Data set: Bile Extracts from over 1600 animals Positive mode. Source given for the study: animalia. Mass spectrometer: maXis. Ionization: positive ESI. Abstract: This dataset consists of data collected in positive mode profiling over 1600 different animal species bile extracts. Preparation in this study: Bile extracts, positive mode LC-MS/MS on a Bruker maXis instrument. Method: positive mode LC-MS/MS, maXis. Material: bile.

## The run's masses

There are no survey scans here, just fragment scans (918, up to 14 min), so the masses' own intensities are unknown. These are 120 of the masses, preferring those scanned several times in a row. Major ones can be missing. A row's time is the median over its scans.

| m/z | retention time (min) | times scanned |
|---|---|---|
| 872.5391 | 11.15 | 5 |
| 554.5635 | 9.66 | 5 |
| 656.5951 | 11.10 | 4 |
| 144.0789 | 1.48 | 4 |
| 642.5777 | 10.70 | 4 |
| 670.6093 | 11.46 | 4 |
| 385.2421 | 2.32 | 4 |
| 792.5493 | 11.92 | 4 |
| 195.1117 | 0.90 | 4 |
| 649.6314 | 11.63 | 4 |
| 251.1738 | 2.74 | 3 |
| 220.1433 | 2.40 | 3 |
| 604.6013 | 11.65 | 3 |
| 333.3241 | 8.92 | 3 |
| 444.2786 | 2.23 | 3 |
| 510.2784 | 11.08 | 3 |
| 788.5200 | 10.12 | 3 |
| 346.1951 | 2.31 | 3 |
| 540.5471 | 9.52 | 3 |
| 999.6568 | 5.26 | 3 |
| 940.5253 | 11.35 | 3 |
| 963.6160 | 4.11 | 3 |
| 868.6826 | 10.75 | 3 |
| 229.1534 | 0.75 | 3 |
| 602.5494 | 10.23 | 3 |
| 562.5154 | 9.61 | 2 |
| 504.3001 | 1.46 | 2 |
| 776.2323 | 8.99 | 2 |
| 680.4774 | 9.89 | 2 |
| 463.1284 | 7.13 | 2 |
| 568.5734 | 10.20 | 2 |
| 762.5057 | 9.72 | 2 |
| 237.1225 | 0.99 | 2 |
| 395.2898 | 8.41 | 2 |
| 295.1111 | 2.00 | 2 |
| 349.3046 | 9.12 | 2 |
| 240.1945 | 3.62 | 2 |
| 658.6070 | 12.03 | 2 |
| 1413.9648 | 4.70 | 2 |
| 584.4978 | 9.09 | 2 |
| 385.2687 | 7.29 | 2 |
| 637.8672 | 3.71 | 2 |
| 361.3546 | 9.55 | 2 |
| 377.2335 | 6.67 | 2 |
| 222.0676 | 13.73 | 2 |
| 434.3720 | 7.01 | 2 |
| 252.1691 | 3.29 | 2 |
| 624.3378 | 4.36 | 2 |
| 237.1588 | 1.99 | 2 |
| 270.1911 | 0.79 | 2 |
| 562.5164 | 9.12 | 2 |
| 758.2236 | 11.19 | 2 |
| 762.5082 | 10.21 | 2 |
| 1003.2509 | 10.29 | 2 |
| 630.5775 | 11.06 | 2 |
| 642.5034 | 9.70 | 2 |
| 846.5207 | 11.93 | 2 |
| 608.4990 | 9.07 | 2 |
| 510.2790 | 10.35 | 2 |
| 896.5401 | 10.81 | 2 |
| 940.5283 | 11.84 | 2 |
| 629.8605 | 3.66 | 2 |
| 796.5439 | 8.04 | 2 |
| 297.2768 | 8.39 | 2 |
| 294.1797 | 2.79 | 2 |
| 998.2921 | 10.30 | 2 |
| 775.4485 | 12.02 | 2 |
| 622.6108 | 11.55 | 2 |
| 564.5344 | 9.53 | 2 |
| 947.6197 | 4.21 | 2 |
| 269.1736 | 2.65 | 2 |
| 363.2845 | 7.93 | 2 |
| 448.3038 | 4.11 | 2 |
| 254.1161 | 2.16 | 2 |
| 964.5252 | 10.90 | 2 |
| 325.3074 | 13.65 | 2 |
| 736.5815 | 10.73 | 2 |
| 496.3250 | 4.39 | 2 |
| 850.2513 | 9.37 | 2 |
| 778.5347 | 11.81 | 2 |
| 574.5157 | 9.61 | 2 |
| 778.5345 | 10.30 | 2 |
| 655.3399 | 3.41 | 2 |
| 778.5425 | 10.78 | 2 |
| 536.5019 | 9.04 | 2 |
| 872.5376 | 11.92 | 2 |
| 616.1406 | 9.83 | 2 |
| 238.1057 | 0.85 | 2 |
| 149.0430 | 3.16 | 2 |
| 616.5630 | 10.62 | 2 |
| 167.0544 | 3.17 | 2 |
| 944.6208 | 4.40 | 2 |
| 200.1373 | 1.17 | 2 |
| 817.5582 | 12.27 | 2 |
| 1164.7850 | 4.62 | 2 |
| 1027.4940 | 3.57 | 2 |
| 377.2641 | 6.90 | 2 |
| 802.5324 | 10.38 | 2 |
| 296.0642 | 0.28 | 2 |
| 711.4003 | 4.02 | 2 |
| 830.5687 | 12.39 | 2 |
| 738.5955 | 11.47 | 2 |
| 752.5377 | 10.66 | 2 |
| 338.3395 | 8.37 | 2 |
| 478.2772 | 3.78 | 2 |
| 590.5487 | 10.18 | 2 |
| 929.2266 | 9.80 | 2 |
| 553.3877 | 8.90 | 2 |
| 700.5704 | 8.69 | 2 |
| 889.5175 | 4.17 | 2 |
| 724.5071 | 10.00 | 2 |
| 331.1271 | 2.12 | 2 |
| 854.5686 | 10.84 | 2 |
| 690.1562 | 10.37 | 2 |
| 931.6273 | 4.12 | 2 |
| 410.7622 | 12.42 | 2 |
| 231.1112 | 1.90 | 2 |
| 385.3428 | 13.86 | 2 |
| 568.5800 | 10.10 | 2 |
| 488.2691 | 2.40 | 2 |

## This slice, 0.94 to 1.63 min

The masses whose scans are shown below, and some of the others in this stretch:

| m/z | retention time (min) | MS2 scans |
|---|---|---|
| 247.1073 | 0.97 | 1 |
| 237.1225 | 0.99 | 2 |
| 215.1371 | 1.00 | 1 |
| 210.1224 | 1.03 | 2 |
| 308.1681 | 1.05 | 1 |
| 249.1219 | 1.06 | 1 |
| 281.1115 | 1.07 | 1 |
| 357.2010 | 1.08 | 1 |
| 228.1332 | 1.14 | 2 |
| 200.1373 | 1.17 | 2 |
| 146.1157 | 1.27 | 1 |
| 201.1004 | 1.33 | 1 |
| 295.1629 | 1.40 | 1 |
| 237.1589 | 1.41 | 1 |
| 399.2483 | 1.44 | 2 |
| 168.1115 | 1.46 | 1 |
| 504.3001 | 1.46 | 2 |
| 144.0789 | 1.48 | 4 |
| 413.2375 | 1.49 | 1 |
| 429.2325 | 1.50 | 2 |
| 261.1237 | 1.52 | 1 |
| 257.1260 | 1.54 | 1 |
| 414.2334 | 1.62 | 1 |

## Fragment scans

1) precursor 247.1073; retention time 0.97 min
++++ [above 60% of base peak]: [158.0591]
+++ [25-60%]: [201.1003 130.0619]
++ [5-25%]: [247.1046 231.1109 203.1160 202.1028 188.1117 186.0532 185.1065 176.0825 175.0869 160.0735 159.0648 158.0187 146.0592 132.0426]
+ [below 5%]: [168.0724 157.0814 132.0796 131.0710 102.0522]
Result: Neutral losses: CH2O2 to 201.1003. Likely formula C13H14N2O3 ([M+H]+, ion C13H15N2O3+).
Structure candidates for C13H14N2O3 [M+H]+, most likely first:
CC1NC(C(=O)O)CC12C(=O)Nc1ccccc12 (in silico) 0.15
CC1NC(C)C2(OC1=O)C(=O)Nc1ccccc12 (in silico) 0.03
something else 0.82

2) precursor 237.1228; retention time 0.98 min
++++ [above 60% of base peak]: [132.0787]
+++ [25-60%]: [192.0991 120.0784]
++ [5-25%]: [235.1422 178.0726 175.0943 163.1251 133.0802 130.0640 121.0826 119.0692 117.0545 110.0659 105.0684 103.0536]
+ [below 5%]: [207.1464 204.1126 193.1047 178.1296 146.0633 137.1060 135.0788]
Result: Likely formula C12H16N2O3 ([M+H]+, ion C12H17N2O3+).

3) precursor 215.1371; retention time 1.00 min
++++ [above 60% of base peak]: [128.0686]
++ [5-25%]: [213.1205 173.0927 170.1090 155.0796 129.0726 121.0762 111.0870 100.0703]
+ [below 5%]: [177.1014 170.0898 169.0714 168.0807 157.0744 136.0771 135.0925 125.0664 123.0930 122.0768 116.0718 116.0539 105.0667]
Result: Likely formula C10H18N2O3 ([M+H]+, ion C10H19N2O3+).

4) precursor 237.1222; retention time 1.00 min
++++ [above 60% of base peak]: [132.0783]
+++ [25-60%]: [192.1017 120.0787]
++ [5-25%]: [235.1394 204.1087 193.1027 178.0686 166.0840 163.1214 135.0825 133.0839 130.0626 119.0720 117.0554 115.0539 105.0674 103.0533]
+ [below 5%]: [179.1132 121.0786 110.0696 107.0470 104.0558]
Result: Composition C12H17N2O3+; not identified further. A better scan would help confirm this.

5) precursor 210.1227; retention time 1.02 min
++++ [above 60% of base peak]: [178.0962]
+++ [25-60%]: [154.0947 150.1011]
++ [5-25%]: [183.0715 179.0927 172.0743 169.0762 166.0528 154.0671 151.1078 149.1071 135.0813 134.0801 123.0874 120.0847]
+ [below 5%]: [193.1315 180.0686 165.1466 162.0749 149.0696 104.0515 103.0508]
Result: Neutral losses: CH4O to 178.0962, C2H4O2 to 150.1011. Likely formula C10H15N3O2 ([M+H]+, ion C10H16N3O2+).

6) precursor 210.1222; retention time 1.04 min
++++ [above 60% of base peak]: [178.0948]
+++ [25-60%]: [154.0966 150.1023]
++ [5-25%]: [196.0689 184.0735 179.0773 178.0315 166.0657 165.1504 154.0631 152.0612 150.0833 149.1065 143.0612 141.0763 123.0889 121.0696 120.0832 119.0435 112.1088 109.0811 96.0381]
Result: Neutral losses: CH4O to 178.0948. Tentative composition C10H16N3O2+.

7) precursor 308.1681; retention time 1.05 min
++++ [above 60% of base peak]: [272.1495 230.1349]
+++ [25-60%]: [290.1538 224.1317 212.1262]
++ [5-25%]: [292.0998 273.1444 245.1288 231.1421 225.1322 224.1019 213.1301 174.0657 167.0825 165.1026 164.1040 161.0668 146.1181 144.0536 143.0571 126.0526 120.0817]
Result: Tentative composition C13H26NO7+. A better scan would help confirm this.

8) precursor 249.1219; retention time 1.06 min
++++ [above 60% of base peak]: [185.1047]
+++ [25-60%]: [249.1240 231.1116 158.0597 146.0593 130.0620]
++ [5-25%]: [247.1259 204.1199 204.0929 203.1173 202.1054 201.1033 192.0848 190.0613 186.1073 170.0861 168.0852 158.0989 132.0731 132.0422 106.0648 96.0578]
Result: Neutral losses: H2O to 231.1116, CH2O2 + H2O to 185.1047. Low-mass fragments fit 106.0648 C7H8N+.

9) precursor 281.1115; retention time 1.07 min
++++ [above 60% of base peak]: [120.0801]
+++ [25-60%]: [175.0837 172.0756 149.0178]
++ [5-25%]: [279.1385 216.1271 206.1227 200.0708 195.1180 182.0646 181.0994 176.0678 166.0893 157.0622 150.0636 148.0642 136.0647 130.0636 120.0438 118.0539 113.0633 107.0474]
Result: Composition C13H17N2O5+; not identified further. A better scan would help confirm this.

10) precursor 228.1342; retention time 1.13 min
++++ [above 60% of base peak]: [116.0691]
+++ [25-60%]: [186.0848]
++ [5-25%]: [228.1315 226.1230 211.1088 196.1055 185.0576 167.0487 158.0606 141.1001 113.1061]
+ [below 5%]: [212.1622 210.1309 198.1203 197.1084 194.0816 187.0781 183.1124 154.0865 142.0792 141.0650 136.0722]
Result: Low-mass fragments fit 116.0691 C5H10NO2+, 113.1061 C6H13N2+. Ranked ion formulas (unconfirmed): C10H18N3O3+ 0.43.

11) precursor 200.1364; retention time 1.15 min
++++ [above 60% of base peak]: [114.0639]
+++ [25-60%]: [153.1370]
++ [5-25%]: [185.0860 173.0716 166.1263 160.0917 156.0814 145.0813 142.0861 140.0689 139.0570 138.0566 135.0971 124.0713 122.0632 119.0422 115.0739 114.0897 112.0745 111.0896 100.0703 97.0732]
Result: Low-mass fragments fit 153.1370 C9H17N2+.

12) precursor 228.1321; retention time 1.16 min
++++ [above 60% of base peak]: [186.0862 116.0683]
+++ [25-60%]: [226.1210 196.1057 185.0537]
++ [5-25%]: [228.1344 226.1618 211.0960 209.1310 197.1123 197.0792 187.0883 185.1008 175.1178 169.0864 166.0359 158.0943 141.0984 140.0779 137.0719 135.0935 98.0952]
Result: Neutral losses: CH4O to 196.1057. Low-mass fragments fit 98.0952 C6H12N+.

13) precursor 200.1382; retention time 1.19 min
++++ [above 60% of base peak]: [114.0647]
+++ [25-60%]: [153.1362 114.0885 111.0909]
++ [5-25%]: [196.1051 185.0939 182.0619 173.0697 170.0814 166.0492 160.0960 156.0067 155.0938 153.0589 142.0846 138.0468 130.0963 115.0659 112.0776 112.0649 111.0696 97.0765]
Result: Tentative composition C9H18N3O2+.

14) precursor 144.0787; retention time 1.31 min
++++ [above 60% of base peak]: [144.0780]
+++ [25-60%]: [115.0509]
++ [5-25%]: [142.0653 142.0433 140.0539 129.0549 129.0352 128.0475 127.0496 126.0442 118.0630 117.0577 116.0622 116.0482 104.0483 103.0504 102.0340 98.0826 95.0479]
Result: Neutral losses: C2H4 to 116.0482. Low-mass fragments fit 116.0482 C8H6N+, 104.0483 C7H6N+.

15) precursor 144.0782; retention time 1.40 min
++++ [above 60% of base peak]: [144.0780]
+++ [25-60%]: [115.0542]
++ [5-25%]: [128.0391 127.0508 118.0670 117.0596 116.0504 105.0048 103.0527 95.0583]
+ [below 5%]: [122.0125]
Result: Neutral losses: NH3 to 127.0508. Low-mass fragments fit 103.0527 C8H7+.

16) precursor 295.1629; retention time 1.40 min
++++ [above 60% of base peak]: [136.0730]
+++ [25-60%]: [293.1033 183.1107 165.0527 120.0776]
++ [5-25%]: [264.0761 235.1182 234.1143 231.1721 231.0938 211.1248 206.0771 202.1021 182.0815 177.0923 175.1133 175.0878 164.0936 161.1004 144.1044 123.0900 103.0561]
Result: Tentative composition C15H23N2O4+. A better scan would help confirm this.

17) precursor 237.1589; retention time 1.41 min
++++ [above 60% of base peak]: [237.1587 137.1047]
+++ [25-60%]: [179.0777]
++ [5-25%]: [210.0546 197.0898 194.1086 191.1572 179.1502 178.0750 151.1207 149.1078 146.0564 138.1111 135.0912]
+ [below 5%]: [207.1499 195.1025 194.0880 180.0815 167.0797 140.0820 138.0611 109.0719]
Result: Tentative composition C13H21N2O2+. Much of the strong signal is not assigned to this ion.

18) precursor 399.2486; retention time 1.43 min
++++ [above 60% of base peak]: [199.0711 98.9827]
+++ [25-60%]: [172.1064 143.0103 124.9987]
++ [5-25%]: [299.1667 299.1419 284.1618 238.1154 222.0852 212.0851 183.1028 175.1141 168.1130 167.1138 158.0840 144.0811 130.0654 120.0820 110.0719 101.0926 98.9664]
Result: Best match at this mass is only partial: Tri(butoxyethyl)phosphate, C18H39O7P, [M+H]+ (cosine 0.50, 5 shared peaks).

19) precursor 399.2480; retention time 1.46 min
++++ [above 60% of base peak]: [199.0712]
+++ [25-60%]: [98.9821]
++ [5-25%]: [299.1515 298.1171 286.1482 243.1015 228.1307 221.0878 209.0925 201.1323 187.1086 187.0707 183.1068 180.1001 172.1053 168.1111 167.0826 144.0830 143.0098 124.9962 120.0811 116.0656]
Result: [M+H]+ of C18H39O7P; best candidate, uncertain: Tri(butoxyethyl)phosphate, CCCCOCCOP(=O)(OCCOCCCC)OCCOCCCC. Likely class: Organic phosphoric acids and derivatives.
Structure candidates for C18H39O7P [M+H]+, most likely first:
Tri(butoxyethyl)phosphate, CCCCOCCOP(=O)(OCCOCCCC)OCCOCCCC 0.56
tris[1-(2-methylpropoxy)ethyl] phosphate, CC(C)COC(C)OP(=O)(OC(C)OCC(C)C)OC(C)OCC(C)C 0.05
something else 0.39

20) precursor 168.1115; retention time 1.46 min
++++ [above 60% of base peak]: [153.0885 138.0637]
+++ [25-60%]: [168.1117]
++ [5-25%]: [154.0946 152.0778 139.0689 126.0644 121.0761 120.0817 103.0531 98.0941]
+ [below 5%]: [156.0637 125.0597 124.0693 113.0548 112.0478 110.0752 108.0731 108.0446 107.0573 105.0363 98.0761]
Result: Tentative composition C8H14N3O+. This spectrum alone may not be enough to confirm it. Much of the strong signal is not assigned to this ion.

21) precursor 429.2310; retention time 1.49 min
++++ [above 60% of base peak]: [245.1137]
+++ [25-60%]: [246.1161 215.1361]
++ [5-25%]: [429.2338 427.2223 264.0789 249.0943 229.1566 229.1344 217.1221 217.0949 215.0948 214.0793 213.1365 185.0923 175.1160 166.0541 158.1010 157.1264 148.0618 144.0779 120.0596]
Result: Tentative composition C19H33N4O7+. A better scan would help confirm this.

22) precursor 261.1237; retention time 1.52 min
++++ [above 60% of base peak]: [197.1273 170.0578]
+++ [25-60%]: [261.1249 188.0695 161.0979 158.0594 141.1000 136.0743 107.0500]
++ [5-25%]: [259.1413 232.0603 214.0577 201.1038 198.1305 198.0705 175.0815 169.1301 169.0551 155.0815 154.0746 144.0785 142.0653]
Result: Tentative composition C14H17N2O3+. This spectrum alone may not be enough to confirm it.

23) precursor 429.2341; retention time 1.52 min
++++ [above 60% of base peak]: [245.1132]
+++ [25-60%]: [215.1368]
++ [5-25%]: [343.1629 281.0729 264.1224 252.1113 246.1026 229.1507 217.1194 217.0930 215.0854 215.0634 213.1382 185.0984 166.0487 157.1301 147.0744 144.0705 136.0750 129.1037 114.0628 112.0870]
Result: Tentative composition C19H33N4O7+. A better scan would help confirm this.

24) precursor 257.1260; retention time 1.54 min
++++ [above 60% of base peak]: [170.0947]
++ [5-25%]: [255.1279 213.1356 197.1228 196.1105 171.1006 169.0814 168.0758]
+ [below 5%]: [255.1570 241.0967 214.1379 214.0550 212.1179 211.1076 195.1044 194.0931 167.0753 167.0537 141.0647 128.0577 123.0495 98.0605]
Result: Neutral losses: CO2 to 213.1356. Low-mass fragments fit 170.0947 C12H12N+. Ranked ion formulas (unconfirmed): C15H17N2O2+ 0.27.

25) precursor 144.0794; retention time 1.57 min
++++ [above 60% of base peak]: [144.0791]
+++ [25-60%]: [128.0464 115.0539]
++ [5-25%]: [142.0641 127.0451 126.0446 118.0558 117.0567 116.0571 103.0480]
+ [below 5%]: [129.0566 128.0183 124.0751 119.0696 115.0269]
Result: Composition C10H10N+; not identified further. A better scan would help confirm this.

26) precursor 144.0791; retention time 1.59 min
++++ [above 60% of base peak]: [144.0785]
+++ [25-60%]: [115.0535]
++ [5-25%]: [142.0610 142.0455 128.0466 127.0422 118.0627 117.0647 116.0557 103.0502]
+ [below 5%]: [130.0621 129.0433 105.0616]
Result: Composition C10H10N+; not identified further. A better scan would help confirm this.

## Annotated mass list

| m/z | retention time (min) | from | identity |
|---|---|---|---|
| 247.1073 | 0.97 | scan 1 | probably C13H14N2O3 [M+H]+ |
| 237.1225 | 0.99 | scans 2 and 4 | probably C12H16N2O3 [M+H]+ |
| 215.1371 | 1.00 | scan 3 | probably C10H18N2O3 [M+H]+ |
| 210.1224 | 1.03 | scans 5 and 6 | probably C10H15N3O2 [M+H]+ |
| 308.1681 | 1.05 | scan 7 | tentatively C13H26NO7+ |
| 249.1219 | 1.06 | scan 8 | unlabelled |
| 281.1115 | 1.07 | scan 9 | probably C13H17N2O5+ |
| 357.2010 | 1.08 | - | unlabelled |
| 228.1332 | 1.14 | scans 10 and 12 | unlabelled |
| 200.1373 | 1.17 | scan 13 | tentatively C9H18N3O2+ |
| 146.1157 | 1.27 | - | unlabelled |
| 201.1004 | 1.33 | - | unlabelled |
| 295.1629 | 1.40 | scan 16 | tentatively C15H23N2O4+ |
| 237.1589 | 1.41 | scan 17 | tentatively C13H21N2O2+ (the spectrum may be mixed) |
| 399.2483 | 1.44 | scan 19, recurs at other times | tentatively Tri(butoxyethyl)phosphate, C18H39O7P [M+H]+, usually a lab contaminant (perhaps background, or a peak's tail) |
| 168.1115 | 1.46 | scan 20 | tentatively C8H14N3O+ (the spectrum may be mixed) |
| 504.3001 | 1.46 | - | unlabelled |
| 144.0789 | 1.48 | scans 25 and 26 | probably C10H10N+ |
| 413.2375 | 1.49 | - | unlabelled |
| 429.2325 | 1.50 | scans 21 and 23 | tentatively C19H33N4O7+ |
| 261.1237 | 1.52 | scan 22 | tentatively C14H17N2O3+ |
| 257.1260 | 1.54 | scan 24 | unlabelled |
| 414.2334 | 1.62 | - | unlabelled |